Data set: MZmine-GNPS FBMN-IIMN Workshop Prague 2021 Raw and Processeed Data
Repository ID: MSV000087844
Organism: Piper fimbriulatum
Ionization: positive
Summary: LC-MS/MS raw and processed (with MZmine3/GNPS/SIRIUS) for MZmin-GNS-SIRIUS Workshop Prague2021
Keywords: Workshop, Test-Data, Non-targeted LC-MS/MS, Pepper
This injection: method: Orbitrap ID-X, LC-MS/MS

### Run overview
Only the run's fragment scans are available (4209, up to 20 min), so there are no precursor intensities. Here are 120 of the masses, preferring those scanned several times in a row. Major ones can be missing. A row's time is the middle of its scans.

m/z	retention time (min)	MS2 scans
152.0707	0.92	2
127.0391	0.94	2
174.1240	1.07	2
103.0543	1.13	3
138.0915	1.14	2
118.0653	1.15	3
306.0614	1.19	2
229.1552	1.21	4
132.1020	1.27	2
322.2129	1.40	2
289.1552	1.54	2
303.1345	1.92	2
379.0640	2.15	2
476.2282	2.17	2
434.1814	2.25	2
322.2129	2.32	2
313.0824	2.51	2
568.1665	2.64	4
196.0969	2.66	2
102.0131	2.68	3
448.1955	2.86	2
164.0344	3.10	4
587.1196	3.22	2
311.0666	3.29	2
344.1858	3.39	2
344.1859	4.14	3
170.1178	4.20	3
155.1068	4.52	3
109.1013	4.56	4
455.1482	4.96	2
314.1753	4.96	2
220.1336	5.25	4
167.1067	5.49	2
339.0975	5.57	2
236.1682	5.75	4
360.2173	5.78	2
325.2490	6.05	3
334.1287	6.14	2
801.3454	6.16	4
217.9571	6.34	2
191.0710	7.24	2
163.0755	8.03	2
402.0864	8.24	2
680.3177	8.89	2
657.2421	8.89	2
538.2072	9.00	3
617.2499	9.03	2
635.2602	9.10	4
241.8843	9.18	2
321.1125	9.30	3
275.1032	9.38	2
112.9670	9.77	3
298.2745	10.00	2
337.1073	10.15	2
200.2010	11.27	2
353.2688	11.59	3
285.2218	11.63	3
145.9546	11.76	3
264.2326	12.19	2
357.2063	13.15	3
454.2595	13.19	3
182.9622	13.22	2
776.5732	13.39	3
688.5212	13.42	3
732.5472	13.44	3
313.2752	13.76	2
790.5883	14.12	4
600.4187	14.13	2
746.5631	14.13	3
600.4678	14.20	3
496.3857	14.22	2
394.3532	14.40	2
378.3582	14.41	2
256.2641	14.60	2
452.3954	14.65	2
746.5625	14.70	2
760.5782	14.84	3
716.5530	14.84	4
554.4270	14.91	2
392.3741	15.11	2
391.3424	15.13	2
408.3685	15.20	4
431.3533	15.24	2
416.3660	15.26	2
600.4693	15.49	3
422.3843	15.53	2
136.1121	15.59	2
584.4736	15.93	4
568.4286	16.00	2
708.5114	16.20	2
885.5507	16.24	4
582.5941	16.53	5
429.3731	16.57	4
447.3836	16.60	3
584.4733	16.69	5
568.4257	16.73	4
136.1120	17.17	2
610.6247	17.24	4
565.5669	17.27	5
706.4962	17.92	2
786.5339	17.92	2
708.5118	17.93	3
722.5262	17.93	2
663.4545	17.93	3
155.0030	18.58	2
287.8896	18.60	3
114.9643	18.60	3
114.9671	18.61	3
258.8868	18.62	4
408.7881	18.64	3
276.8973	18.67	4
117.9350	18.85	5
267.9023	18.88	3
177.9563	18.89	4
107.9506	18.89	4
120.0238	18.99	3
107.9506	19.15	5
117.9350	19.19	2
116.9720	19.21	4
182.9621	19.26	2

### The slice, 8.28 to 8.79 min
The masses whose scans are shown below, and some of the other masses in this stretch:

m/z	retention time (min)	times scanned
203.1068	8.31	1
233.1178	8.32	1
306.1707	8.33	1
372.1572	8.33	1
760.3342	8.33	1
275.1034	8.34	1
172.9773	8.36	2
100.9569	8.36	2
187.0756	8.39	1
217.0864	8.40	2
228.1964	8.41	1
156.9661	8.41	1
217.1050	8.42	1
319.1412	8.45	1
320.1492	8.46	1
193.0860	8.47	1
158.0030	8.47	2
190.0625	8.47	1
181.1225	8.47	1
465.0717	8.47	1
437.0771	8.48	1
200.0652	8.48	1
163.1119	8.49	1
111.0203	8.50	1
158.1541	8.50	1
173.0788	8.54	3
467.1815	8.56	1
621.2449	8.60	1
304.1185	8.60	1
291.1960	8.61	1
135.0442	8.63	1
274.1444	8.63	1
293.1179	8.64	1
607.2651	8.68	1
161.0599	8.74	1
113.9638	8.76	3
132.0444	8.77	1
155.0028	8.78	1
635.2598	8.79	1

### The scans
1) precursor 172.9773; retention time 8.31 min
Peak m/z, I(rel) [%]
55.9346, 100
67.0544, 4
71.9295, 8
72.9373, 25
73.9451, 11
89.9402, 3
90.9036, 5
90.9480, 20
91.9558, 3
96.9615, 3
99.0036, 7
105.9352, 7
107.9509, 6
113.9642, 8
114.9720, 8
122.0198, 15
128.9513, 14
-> Reads as inorganic or metal-containing ion.

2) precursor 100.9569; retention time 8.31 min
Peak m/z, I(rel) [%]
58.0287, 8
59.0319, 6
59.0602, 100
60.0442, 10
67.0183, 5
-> No annotation.

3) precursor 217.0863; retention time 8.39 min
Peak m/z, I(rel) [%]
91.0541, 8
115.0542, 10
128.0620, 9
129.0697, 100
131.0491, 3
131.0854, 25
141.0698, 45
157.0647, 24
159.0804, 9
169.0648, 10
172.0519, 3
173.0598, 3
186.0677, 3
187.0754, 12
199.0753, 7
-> The ion is C13H13O3+.
Structure candidates for C13H14O4 [M+H-H2O]+, most likely first:
  OCC1C(CO)C2c3cc4c(cc3C12)OCO4: 0.07
  C=C1COCC1C(O)c1ccc2c(c1)OCO2: 0.07
  C=C1COC(c2ccc3c(c2)OCO3)C1CO: 0.06
  OC1c2cc3c(cc2CC2COCC21)OCO3 (in silico): 0.04
  something else: 0.76
Fragment ions:
  91.0541 C7H7+ loss of C6H6O3
  115.0542 C9H7+ loss of C4H6O3
  129.0697 C10H9+ loss of C3H4O3
  131.0854 C10H11+ loss of C3H2O3
  141.0698 C11H9+ loss of C2H4O3
  157.0647 C11H9O+ loss of C2H4O2
  159.0804 C11H11O+ loss of C2H2O2
  169.0648 C12H9O+ loss of CH4O2
  187.0754 C12H11O2+ loss of CH2O
  199.0753 C13H11O2+ loss of H2O

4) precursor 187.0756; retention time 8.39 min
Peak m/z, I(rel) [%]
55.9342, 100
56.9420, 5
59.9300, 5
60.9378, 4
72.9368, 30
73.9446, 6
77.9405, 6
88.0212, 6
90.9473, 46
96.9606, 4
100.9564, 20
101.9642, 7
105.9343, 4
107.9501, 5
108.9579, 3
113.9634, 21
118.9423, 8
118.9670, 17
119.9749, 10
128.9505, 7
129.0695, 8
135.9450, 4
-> The ion is C12H11O2+. Possibly formed in the source. Some main peaks are unassigned, so the spectrum may be mixed.

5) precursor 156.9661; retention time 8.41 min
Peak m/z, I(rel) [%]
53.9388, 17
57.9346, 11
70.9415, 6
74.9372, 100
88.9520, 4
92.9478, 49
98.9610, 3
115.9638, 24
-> Reads as inorganic or metal-containing ion.

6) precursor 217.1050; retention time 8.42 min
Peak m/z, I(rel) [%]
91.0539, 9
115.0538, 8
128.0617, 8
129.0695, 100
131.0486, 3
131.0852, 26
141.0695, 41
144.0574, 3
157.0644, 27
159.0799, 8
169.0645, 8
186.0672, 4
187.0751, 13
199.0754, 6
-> The ion is C8H18NaO5+. Another ion of the same compound would help confirm this. Some main peaks are unassigned, so the spectrum may be mixed.

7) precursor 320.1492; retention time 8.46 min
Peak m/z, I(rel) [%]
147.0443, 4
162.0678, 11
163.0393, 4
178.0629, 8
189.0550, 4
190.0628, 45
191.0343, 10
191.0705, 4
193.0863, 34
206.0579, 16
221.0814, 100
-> The ion is C17H22NO5+.

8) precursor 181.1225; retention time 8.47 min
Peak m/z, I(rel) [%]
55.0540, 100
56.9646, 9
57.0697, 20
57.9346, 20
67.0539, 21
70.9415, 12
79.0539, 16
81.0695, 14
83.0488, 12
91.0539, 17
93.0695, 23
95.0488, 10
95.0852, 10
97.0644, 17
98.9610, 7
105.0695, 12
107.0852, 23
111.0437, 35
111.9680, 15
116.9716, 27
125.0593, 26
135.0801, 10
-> Likely formula C11H16O2 ([M+H]+, ion C11H17O2+).
Structure candidates for C11H16O2 [M+H]+, most likely first:
  Dihydroactinidiolide, CC1(C)CCCC2(C)OC(=O)C=C12: 0.05
  3,4-dimethyl-1-oxaspiro[4.5]dec-3-en-2-one, CC1=C(C)C2(CCCCC2)OC1=O: 0.05
  something else: 0.90
Fragment ions:
  55.0540 C4H7+ loss of C7H10O2
  57.0697 C4H9+ loss of C7H8O2
  67.0539 C5H7+ loss of C6H10O2
  79.0539 C6H7+ loss of C5H10O2
  81.0695 C6H9+ loss of C5H8O2
  83.0488 C5H7O+ loss of C6H10O
  91.0539 C7H7+ loss of C4H10O2
  93.0695 C7H9+ loss of C4H8O2
  95.0488 C6H7O+ loss of C5H10O
  95.0852 C7H11+ loss of C4H6O2
  97.0644 C6H9O+ loss of C5H8O
  105.0695 C8H9+ loss of C3H8O2
  107.0852 C8H11+ loss of C3H6O2
  111.0437 C6H7O2+ loss of C5H10
  125.0593 C7H9O2+ loss of C4H8
  135.0801 C9H11O+ loss of C2H6O

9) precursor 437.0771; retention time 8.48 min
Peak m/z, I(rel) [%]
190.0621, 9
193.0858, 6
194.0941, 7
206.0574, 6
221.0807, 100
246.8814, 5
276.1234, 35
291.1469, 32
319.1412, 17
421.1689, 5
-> Reads as siloxane background ion.

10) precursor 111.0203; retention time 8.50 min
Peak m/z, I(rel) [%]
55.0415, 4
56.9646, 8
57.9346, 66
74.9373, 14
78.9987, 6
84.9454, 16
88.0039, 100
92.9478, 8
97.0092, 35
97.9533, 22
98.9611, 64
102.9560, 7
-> Reads as inorganic or metal-containing ion.

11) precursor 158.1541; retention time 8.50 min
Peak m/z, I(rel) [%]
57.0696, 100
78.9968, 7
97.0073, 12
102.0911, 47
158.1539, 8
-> Likely formula C9H19NO ([M+H]+, ion C9H20NO+).
Fragment ions:
  57.0696 C4H9+ loss of C5H11NO
  102.0911 C5H12NO+ loss of C4H8
  158.1539 precursor

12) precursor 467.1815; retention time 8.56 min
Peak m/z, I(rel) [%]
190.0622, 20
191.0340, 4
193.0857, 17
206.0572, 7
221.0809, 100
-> The ion is C25H27N2O7+.
Fragment ions:
  190.0622 C11H10O3+•
  193.0857 C11H13O3+
  221.0809 C12H13O4+

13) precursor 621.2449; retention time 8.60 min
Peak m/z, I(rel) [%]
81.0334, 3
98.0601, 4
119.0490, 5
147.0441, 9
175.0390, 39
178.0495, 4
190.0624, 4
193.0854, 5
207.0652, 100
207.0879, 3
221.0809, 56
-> Candidate ion formulas, none certain: C33H37N2O10+ 0.12.

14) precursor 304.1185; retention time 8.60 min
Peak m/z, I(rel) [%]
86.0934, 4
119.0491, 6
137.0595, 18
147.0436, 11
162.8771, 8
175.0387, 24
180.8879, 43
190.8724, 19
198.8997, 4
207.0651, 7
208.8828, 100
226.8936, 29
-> Tentative composition C16H18NO5+. Some main peaks are unassigned, so the spectrum may be mixed.

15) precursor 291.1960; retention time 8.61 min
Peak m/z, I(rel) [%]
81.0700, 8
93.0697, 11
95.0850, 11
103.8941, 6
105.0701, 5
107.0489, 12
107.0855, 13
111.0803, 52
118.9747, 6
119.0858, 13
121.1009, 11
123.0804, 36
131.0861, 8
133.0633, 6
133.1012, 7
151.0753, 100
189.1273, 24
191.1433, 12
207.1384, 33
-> The ion is C18H27O3+.
Fragment ions:
  81.0700 C6H9+
  93.0697 C7H9+ loss of C11H18O3
  95.0850 C7H11+ loss of C11H16O3
  105.0701 C8H9+ loss of C10H18O3
  107.0489 C7H7O+ loss of C11H20O2
  107.0855 C8H11+ loss of C10H16O3
  111.0803 C7H11O+ loss of C11H16O2
  119.0858 C9H11+ loss of C9H16O3
  121.1009 C9H13+ loss of C9H14O3
  123.0804 C8H11O+ loss of C10H16O2
  131.0861 C10H11+ loss of C8H16O3
  133.1012 C10H13+ loss of C8H14O3
  151.0753 C9H11O2+ loss of C9H16O
  189.1273 C13H17O+ loss of C5H10O2
  191.1433 C13H19O+ loss of C5H8O2
  207.1384 C13H19O2+ loss of C5H8O

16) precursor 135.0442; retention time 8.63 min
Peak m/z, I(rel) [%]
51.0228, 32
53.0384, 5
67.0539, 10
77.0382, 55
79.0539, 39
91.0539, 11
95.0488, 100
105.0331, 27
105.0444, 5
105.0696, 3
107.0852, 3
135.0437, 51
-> The ion is C8H7O2+.
Fragment ions:
  51.0228 C4H3+ loss of C4H4O2
  53.0384 C4H5+ loss of C4H2O2
  77.0382 C6H5+ loss of C2H2O2
  79.0539 C6H7+ loss of C2O2
  91.0539 C7H7+ loss of CO2
  105.0331 C7H5O+ loss of CH2O
  135.0437 precursor

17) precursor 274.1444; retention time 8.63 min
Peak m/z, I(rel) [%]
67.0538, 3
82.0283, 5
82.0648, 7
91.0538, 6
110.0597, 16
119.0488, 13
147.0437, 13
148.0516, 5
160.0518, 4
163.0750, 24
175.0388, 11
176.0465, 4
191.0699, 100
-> Likely formula C16H19NO3 ([M+H]+, ion C16H20NO3+). Class: Cinnamic acids and derivatives.
Structure candidates for C16H19NO3 [M+H]+, most likely first:
  COc1ccc(C=CC(=O)N2CC=CCC2)cc1OC (in silico): 0.19
  something else: 0.81
Fragment ions:
  82.0283 C4H4NO+ loss of C12H16O2
  82.0648 C5H8N+ loss of C11H12O3
  91.0538 C7H7+ loss of C9H13NO3
  110.0597 C6H8NO+ loss of C10H12O2
  119.0488 C8H7O+ loss of C8H13NO2
  147.0437 C9H7O2+ loss of C7H13NO
  163.0750 C10H11O2+ loss of C6H9NO
  175.0388 C10H7O3+ loss of C6H13N
  191.0699 C11H11O3+ loss of C5H9N

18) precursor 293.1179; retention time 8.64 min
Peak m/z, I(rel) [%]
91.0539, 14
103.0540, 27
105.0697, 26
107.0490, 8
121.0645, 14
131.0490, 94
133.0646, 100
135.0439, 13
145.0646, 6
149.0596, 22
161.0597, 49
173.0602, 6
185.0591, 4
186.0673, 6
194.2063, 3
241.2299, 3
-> The ion is C19H17O3+.
Fragment ions:
  91.0539 C7H7+
  103.0540 C8H7+ loss of C11H10O3
  105.0697 C8H9+ loss of C11H8O3
  107.0490 C7H7O+ loss of C12H10O2
  121.0645 C8H9O+ loss of C11H8O2
  131.0490 C9H7O+ loss of C10H10O2
  133.0646 C9H9O+ loss of C10H8O2
  135.0439 C8H7O2+ loss of C11H10O
  145.0646 C10H9O+ loss of C9H8O2
  149.0596 C9H9O2+ loss of C10H8O
  161.0597 C10H9O2+ loss of C9H8O
  173.0602 C11H9O2+ loss of C8H8O
  185.0591 C12H9O2+ loss of C7H8O

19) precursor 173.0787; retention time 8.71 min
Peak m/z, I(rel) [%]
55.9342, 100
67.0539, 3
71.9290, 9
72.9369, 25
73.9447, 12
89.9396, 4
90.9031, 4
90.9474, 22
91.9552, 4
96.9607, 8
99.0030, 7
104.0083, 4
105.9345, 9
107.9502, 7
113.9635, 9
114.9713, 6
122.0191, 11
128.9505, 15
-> Reads as inorganic or metal-containing ion.

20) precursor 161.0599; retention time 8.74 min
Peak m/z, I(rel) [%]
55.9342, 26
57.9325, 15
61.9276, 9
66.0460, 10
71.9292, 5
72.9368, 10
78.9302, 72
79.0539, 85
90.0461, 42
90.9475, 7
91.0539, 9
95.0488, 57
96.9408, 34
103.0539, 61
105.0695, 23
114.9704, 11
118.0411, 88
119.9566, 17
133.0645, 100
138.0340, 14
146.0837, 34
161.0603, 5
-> Tentatively 4-Methoxycinnamic acid, COc1ccc(C=CC(=O)O)cc1 (C10H10O3, [M+H-H2O]+). Class: Cinnamic acids and derivatives.
Structure candidates for C10H10O3 [M+H-H2O]+, most likely first:
  4-Methoxycinnamic acid, COc1ccc(C=CC(=O)O)cc1: 0.57
  2-Methoxycinnamic acid, COc1ccccc1C=CC(=O)O: 0.10
  3-Methoxycinnamic acid, COc1cccc(C=CC(=O)O)c1: 0.09
  3-hydroxy-5-methoxy-2,3-dihydroinden-1-one, COc1ccc2c(c1)C(O)CC2=O: 0.04
  something else: 0.20
Fragment ions:
  79.0539 C6H7+ loss of C4H2O2
  90.0461 C7H6+•
  91.0539 C7H7+ loss of C3H2O2
  95.0488 C6H7O+ loss of C4H2O
  103.0539 C8H7+ loss of C2H2O2
  105.0695 C8H9+ loss of C2O2
  118.0411 C8H6O+•
  133.0645 C9H9O+ loss of CO
  161.0603 precursor

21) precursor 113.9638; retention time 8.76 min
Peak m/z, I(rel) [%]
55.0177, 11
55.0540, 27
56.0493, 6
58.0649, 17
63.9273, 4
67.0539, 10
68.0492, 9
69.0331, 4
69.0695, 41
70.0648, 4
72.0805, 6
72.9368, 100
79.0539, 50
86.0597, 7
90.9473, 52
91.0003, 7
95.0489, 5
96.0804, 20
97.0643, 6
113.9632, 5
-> Unassigned.

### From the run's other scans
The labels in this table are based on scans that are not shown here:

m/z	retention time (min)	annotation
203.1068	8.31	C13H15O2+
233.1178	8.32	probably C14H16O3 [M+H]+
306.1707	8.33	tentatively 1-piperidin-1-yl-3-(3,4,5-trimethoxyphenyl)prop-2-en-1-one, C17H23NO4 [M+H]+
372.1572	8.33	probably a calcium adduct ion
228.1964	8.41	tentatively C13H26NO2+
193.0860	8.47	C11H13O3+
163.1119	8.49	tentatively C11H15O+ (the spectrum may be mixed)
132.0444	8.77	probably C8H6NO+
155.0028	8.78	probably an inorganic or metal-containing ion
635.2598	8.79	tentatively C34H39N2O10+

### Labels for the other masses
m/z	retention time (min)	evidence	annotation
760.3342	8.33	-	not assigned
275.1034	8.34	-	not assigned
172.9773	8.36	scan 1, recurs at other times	probably an inorganic or metal-containing ion (perhaps background, or a peak's tail)
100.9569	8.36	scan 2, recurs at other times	not assigned (perhaps background, or a peak's tail)
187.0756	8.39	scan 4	probably C12H11O2+ (the spectrum may be mixed)
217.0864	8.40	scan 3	C13H13O3+
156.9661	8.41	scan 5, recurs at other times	probably an inorganic or metal-containing ion (perhaps background, or a peak's tail)
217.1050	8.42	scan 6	probably C8H18NaO5+ (the spectrum may be mixed)
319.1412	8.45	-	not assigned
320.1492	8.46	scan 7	probably C17H22NO5+
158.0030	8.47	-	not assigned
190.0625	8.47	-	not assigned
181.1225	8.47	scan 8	probably C11H16O2 [M+H]+
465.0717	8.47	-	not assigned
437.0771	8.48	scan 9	probably a siloxane background ion
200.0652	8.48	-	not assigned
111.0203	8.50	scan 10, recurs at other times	probably an inorganic or metal-containing ion (perhaps background, or a peak's tail)
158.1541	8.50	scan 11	probably C9H19NO [M+H]+
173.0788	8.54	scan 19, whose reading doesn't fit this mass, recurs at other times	not assigned (perhaps background, or a peak's tail)
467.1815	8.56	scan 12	C25H27N2O7+
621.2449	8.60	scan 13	not assigned
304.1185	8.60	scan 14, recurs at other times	tentatively C16H18NO5+ (the spectrum may be mixed) (perhaps background, or a peak's tail)
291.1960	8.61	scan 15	C18H27O3+
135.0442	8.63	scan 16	C8H7O2+
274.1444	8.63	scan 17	probably C16H19NO3 [M+H]+
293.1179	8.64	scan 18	C19H17O3+
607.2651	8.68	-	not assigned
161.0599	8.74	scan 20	tentatively 4-Methoxycinnamic acid, C10H10O3 [M+H-H2O]+
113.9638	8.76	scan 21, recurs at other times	not assigned (perhaps background, or a peak's tail)